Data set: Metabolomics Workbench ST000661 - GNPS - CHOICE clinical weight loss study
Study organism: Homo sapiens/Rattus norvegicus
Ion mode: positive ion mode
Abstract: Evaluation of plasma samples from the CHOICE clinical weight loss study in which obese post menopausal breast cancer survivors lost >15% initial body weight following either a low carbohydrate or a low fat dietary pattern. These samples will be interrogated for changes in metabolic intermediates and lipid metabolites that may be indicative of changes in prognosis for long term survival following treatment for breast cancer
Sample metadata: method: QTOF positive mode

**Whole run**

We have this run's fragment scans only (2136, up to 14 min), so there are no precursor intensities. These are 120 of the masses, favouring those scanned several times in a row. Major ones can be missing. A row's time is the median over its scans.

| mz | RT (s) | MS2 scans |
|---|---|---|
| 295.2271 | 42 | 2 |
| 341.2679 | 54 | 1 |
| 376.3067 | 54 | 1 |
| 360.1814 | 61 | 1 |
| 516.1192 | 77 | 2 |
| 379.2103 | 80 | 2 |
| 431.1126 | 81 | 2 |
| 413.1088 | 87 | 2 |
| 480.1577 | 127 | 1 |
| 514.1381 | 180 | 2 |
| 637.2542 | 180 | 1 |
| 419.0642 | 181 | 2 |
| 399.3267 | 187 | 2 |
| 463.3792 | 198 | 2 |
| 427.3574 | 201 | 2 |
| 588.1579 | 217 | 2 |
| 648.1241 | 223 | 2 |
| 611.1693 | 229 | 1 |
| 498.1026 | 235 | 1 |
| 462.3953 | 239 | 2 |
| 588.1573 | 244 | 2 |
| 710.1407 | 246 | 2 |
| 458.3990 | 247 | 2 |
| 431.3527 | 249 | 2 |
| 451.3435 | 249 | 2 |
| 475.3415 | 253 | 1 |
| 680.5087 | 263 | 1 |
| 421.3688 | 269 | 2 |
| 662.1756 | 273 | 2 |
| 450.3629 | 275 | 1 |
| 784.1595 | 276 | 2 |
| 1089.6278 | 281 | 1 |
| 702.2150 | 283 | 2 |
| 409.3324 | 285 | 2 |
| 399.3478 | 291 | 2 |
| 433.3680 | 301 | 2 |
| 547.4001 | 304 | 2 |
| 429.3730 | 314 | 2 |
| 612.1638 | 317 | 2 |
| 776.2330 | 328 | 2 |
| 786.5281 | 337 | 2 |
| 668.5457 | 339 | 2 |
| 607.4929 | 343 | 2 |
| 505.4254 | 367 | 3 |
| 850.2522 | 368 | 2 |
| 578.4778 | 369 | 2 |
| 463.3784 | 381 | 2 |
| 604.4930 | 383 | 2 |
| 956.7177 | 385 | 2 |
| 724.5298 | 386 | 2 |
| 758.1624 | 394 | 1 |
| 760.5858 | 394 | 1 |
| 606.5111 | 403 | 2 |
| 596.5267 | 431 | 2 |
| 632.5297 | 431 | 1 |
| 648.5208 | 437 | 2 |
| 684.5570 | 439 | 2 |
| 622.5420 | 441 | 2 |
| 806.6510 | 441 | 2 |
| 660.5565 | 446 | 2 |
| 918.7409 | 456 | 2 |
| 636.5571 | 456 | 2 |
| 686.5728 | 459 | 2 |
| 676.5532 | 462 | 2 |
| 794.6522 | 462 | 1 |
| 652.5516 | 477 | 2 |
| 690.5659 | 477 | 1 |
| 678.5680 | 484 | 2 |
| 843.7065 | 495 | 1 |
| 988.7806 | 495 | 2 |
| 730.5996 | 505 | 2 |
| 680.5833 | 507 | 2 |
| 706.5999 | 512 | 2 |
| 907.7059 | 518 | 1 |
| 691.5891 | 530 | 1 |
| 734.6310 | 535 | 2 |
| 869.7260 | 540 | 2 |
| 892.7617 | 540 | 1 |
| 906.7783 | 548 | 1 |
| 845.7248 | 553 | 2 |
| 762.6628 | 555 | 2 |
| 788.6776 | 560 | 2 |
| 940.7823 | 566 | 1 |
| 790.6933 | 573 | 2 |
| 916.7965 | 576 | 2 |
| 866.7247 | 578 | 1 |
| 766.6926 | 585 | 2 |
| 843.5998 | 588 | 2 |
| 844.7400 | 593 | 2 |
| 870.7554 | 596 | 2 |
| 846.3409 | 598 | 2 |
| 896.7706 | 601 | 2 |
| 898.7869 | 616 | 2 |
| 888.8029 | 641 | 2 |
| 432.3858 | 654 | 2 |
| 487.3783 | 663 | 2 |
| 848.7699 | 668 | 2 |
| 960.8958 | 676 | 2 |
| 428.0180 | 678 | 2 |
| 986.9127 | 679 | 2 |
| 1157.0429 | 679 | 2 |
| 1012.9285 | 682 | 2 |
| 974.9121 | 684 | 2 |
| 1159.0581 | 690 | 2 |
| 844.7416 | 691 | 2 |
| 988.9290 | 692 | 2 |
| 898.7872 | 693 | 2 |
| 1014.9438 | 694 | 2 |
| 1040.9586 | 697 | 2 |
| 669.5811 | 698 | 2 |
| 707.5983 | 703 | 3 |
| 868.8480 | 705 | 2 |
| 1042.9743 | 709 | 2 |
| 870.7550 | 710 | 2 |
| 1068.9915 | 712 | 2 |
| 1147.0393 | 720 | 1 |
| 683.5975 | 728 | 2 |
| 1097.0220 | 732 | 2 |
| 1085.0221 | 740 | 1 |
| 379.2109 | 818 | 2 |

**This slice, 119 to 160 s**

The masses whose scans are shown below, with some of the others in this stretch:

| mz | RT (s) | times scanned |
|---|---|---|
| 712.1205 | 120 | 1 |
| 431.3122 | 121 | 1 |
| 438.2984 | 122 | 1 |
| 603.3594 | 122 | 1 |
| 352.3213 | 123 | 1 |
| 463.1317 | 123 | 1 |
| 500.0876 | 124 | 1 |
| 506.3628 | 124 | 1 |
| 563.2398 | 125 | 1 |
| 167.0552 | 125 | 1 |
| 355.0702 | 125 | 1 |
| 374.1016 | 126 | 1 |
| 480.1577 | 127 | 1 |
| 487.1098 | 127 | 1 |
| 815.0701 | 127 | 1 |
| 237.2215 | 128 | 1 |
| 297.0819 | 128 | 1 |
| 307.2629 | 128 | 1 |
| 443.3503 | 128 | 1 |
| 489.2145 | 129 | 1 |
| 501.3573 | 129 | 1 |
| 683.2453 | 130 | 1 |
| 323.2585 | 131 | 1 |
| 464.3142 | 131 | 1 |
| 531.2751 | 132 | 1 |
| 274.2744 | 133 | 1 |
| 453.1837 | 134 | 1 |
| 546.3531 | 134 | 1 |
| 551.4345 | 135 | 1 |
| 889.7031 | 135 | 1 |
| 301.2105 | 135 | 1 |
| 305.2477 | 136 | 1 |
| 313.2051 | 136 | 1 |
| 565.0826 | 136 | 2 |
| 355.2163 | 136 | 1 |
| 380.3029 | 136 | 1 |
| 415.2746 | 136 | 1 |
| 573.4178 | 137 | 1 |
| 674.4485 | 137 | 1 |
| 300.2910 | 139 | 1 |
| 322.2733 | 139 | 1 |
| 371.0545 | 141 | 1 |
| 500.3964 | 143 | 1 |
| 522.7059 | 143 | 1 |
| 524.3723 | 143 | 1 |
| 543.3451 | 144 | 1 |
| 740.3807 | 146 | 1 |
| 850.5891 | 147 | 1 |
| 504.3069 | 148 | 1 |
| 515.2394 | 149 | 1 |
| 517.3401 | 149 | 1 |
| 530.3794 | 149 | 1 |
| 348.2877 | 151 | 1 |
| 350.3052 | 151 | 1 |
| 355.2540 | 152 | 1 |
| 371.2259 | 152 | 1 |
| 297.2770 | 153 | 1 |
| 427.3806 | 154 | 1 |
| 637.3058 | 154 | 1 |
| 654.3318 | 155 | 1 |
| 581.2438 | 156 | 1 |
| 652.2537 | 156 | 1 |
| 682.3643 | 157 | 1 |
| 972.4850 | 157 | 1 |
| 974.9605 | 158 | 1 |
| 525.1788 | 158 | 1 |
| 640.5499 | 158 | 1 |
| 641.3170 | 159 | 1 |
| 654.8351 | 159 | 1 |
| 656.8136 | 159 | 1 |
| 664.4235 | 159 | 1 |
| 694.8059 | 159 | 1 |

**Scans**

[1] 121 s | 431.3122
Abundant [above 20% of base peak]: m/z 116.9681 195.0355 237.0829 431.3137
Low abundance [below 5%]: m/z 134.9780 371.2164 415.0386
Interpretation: Ion formula probably C25H44NaO4+. Another ion of the same compound would help confirm this. Some main peaks are unassigned, so the spectrum may be mixed.

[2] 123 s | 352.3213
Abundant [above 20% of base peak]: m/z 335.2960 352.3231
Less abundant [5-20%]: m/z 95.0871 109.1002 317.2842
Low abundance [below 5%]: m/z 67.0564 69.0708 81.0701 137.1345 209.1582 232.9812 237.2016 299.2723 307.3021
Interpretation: Ion formula probably C22H42NO2+. Another ion of the same compound would help confirm this. Confidence 0.84.
Assigned peaks: 352.3231 precursor; 335.2960 C22H39O2+ (loss of NH3); 317.2842 C22H37O+ (loss of H2O + NH3); 299.2723 C22H35+ (loss of 2 H2O + NH3); 81.0701 C6H9+; 69.0708 C5H9+

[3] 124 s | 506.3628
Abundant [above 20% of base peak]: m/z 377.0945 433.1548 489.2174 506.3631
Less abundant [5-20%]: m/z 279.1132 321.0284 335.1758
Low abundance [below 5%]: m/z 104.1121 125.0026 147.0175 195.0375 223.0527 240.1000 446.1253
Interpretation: Ion formula probably C26H53NO6P+. Some main peaks are unassigned, so the spectrum may be mixed.

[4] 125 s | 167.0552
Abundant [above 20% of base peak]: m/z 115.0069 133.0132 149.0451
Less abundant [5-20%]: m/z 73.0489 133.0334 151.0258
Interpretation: Ion formula probably C5H11O6+. The call may need more than this one scan. Confidence 0.69.
Ranked candidates for C5H10O6 [M+H]+: Xylonic acid, O=C(O)C(O)C(O)C(O)CO, p=0.21; Xylan,Birch, OC1OC(O)C(O)C(O)C1O, p=0.04; not listed, p=0.75
Assigned peaks: 149.0451 C5H9O5+ (loss of H2O); 133.0132 C4H5O5+

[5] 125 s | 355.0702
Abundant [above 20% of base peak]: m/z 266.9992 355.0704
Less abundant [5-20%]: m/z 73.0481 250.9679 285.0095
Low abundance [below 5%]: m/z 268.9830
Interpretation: Likely siloxane background ion. Confidence 0.95.

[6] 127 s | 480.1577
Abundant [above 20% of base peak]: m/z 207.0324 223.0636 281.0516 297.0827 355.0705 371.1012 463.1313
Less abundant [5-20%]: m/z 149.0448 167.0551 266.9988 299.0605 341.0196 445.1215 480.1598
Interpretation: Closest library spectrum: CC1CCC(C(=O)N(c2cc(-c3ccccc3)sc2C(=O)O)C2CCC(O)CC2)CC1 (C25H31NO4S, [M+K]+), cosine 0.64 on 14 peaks; too weak to name it. No confident formula. Precursor loses NH3 to 463.1313, H2O + NH3 to 445.1215.

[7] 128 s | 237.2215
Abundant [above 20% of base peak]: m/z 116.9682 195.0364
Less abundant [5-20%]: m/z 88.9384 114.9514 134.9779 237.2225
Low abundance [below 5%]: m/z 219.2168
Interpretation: Ion formula probably C16H29O+. Another ion of the same compound would help confirm this. Some main peaks are unassigned, so the spectrum may be mixed.

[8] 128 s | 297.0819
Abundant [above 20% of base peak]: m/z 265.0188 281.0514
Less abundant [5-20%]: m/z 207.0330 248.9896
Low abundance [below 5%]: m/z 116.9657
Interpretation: Likely siloxane background ion. Confidence 0.95.

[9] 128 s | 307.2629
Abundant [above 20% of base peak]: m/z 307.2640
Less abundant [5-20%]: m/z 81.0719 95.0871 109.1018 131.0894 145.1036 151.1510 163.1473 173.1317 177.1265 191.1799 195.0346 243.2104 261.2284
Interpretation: Likely the lipid FA 18:3 ethyl ester (C20H34O2, [M+H]+).

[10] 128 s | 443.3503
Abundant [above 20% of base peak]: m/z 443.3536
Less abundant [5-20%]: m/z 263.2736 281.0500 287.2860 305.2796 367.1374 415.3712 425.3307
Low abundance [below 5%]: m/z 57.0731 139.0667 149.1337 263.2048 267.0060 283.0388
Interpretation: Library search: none. No confident formula. Small ions: 149.1337 C11H17+.

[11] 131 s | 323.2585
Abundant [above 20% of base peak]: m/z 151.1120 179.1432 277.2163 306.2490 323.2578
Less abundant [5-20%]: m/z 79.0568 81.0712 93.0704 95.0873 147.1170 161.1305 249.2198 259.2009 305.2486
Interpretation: C20H35O3+; most likely C20H34O3 as [M+H]+. No structure assigned. Confidence 0.80. Likely class: Fatty Acyls.
Assigned peaks: 323.2578 precursor; 305.2486 C20H33O2+ (loss of H2O); 277.2163 C18H29O2+ (loss of C2H6O); 179.1432 C12H19O+; 151.1120 C10H15O+; 147.1170 C11H15+; 93.0704 C7H9+

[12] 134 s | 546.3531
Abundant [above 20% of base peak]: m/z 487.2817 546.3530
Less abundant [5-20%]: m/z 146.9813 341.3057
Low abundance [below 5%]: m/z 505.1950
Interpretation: Likely the lipid LPC 18:0 (C26H54NO7P, [M+Na]+). Confidence 0.74.
Assigned peaks: 546.3530 precursor; 487.2817 C23H45NaO7P+ (loss of C3H9N); 341.3057 C21H41O3+; 146.9813 C2H5NaO4P+

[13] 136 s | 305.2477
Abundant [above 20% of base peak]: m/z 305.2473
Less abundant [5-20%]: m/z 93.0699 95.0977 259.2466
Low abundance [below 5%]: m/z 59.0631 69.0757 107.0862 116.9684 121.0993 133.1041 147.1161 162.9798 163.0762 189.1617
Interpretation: Ion formula C20H33O2+; adduct and structure open.

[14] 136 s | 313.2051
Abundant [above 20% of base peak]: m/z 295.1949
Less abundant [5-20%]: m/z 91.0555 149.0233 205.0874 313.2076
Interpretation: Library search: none. Formula candidates: C16H30N2O2P+ 0.13. Precursor loses H2O to 295.1949.

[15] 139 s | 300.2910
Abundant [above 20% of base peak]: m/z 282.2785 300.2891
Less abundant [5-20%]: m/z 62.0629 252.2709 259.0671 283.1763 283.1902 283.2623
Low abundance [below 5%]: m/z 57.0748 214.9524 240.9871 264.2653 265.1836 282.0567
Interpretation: Ion formula C18H38NO2+; adduct and structure open. Confidence 0.99.
Assigned peaks: 300.2891 precursor; 283.2623 C18H35O2+ (loss of NH3); 282.2785 C18H36NO+ (loss of H2O)

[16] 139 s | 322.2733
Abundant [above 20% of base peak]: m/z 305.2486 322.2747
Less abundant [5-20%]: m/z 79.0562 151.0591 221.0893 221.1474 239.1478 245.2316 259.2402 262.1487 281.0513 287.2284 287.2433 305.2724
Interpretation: Ion formula C20H36NO2+; adduct and structure open.

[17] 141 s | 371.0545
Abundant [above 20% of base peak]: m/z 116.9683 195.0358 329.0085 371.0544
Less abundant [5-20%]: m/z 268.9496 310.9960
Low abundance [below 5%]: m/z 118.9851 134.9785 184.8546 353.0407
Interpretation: Likely metal adduct ion. Confidence 0.78.

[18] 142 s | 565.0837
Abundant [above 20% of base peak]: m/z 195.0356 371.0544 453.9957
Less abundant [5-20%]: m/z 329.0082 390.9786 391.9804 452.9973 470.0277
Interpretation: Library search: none. Formula candidates: C16H27N2O16P2+ 0.09.

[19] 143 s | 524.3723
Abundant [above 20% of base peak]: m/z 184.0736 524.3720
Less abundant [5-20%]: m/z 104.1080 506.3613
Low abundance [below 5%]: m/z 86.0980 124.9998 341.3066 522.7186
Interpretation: lysophosphatidylcholine; LPC 18:0; C26H54NO7P; [M+H]+. The spectrum gives chain length, not branching or attachment site.
Assigned peaks: 524.3720 precursor; 506.3613 C26H53NO6P+ (loss of H2O); 341.3066 C21H41O3+; 184.0736 C5H15NO4P+; 124.9998 C2H6O4P+; 104.1080 C5H14NO+

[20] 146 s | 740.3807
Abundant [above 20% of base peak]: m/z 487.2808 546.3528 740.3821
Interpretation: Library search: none. Formula candidates: C44H54NO9+ 0.09.

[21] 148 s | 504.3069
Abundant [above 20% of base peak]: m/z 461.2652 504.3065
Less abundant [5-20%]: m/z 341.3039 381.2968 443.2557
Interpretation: Lipid LPE 18:0 (C23H48NO7P, [M+Na]+), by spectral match. Belongs to lysophosphatidylethanolamine.
Assigned peaks: 504.3065 precursor; 461.2652 C21H43NaO7P+ (loss of C2H5N); 443.2557 C21H41NaO6P+ (loss of C2H7NO); 381.2968 C21H42NaO4+; 341.3039 C21H41O3+

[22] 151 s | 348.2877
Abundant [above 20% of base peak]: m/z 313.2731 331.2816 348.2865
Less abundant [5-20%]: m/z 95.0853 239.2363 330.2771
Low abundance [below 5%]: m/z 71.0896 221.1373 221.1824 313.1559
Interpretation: A weak lead: NAE 18:1, C20H39NO2, [M+Na]+. Another ion of the same compound would help confirm this. Confidence 0.52.
Assigned peaks: 348.2865 precursor; 330.2771 C20H37NNaO+ (loss of H2O); 239.2363 C16H31O+; 95.0853 C7H11+

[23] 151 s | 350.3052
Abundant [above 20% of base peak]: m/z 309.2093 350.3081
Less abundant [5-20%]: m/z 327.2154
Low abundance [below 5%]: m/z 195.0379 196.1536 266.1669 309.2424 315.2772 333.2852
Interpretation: Ion formula probably C22H40NO2+.

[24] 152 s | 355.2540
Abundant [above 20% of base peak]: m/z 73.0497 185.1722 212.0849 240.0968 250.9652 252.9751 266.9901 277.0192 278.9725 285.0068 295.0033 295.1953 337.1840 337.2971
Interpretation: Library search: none. No confident formula.

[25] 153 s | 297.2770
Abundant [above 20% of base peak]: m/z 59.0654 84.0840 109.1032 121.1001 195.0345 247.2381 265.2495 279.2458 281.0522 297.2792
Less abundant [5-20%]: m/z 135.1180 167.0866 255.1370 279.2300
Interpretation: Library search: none. No confident formula.

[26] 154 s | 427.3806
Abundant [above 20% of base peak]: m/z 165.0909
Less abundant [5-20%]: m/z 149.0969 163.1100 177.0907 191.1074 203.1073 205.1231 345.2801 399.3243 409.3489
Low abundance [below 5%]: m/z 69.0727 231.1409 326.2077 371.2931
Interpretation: Ion formula probably C26H51O4+. Confidence 0.76.
Assigned peaks: 165.0909 C10H13O2+; 149.0969 C10H13O+

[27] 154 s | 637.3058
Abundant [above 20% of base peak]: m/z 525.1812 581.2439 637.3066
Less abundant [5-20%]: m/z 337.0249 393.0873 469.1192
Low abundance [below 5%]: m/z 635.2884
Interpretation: Ion formula probably C33H51O8P2+. Another ion of the same compound would help confirm this. Confidence 0.76.
Assigned peaks: 637.3066 precursor; 581.2439 C29H43O8P2+ (loss of C4H8); 525.1812 C25H35O8P2+; 469.1192 C21H27O8P2+; 393.0873 C15H23O8P2+

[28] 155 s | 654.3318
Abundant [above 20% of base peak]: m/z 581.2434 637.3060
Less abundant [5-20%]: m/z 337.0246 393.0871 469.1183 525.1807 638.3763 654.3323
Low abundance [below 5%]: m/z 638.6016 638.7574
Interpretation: [M+NH4]+ of C33H50O8P2; best candidate, uncertain: CC(C)(C)c1ccc(OP2(=O)OCC3(CO2)COP(=O)(Oc2ccc(C(C)(C)C)cc2C(C)(C)C)OC3)c(C(C)(C)C)c1. Confidence 0.62.
Ranked candidates for C33H50O8P2 [M+NH4]+: CC(C)(C)c1ccc(OP2(=O)OCC3(CO2)COP(=O)(Oc2ccc(C(C)(C)C)cc2C(C)(C)C)OC3)c(C(C)(C)C)c1, p=0.62; not listed, p=0.38
Assigned peaks: 654.3323 precursor; 637.3060 C33H51O8P2+ (loss of NH3); 581.2434 C29H43O8P2+ (loss of C4H11N); 525.1807 C25H35O8P2+; 469.1183 C21H27O8P2+; 393.0871 C15H23O8P2+

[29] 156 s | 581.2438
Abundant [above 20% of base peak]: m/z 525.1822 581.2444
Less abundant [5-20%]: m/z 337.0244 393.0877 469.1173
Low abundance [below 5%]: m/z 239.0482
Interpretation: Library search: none. Formula candidates: C25H41O15+ 0.54. Top candidate: [M+H]+ of C25H40O15. If C25H41O15+: assigned product ions: 525.1822 C21H33O15+, 469.1173 C17H25O15+, 393.0877 C11H21O15+. Precursor loses C4H8 to 525.1822.

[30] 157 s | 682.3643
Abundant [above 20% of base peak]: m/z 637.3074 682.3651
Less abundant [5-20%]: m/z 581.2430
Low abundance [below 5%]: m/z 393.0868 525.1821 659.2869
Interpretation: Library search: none. Formula candidates: C31H56NO15+ 0.27. Precursor loses C2H7N to 637.3074.

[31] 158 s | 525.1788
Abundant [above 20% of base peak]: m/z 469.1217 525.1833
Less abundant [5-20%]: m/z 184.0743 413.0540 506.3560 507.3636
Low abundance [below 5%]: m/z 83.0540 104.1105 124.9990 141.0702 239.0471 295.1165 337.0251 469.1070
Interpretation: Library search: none. No confident formula. Small ions: 141.0702 C11H9+.

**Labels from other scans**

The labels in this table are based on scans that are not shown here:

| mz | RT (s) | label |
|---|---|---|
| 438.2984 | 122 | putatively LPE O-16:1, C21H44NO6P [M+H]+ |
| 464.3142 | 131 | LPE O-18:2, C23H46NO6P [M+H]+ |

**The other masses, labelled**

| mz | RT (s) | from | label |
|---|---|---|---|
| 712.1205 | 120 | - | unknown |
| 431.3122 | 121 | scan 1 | tentatively C25H44NaO4+ (the spectrum may be mixed) |
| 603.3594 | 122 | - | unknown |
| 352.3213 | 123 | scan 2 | tentatively C22H42NO2+ |
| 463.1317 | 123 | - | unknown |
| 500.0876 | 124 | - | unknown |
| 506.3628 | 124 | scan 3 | tentatively C26H53NO6P+ (the spectrum may be mixed) |
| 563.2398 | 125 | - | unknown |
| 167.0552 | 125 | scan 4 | tentatively C5H11O6+ |
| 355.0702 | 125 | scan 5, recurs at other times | probably a siloxane background ion (perhaps background, or a peak's tail) |
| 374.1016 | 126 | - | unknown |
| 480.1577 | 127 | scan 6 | unknown |
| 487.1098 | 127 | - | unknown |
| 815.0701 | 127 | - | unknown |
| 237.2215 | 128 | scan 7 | tentatively C16H29O+ (the spectrum may be mixed) |
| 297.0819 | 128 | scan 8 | probably a siloxane background ion |
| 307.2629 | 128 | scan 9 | likely FA 18:3 ethyl ester, C20H34O2 [M+H]+ |
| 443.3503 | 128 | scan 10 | unknown |
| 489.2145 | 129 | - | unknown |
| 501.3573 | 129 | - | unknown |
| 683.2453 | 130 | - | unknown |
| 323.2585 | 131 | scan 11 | probably C20H34O3 [M+H]+ |
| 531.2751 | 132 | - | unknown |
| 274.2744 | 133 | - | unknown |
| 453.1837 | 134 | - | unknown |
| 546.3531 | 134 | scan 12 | likely LPC 18:0, C26H54NO7P [M+Na]+ |
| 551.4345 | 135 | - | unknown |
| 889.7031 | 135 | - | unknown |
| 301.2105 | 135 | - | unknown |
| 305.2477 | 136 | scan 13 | probably C20H33O2+ |
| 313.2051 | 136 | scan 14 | unknown |
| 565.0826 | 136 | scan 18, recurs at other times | unknown (perhaps background, or a peak's tail) |
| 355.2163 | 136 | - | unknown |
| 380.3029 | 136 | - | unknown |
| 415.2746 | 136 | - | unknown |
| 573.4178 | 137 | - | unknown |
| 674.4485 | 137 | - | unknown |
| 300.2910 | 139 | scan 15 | C18H38NO2+ |
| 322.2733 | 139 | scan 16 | probably C20H36NO2+ |
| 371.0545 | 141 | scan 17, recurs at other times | probably a metal adduct ion (perhaps background, or a peak's tail) |
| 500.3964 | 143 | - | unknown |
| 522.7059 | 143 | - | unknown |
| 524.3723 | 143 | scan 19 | LPC 18:0, C26H54NO7P [M+H]+ |
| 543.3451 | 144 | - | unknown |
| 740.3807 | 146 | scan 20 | unknown |
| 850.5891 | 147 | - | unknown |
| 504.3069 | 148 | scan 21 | putatively LPE 18:0, C23H48NO7P [M+Na]+ |
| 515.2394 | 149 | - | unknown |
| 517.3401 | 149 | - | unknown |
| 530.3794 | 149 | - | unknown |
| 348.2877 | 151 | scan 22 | tentatively NAE 18:1, C20H39NO2 [M+Na]+ |
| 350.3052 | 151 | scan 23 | tentatively C22H40NO2+ |
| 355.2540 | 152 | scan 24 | unknown |
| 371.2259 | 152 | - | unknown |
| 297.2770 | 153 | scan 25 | unknown |
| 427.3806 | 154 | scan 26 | tentatively C26H51O4+ |
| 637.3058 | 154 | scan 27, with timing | probably [M+H]+ of the molecule that gives 654.3318 (C33H50O8P2), usually a lab contaminant |
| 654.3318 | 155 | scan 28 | tentatively CC(C)(C)c1ccc(OP2(=O)OCC3(CO2)COP(=O)(Oc2ccc(C(C)(C)C)cc2C(C)(C)C)OC3)c(C(C)(C)C)c1, C33H50O8P2 [M+NH4]+, usually a lab contaminant |
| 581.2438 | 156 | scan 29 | unknown |
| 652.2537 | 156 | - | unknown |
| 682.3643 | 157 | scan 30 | unknown |
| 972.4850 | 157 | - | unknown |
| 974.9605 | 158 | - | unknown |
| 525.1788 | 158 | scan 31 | unknown |
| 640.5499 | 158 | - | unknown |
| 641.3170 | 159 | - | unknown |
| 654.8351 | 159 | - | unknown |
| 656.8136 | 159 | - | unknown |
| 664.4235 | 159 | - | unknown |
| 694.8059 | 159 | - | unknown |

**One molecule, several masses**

- At 155 s, 2 masses probably come from one molecule, tentatively CC(C)(C)c1ccc(OP2(=O)OCC3(CO2)COP(=O)(Oc2ccc(C(C)(C)C)cc2C(C)(C)C)OC3)c(C(C)(C)C)c1 (C33H50O8P2), usually a lab contaminant: 654.3318 [M+NH4]+ and 637.3058 [M+H]+.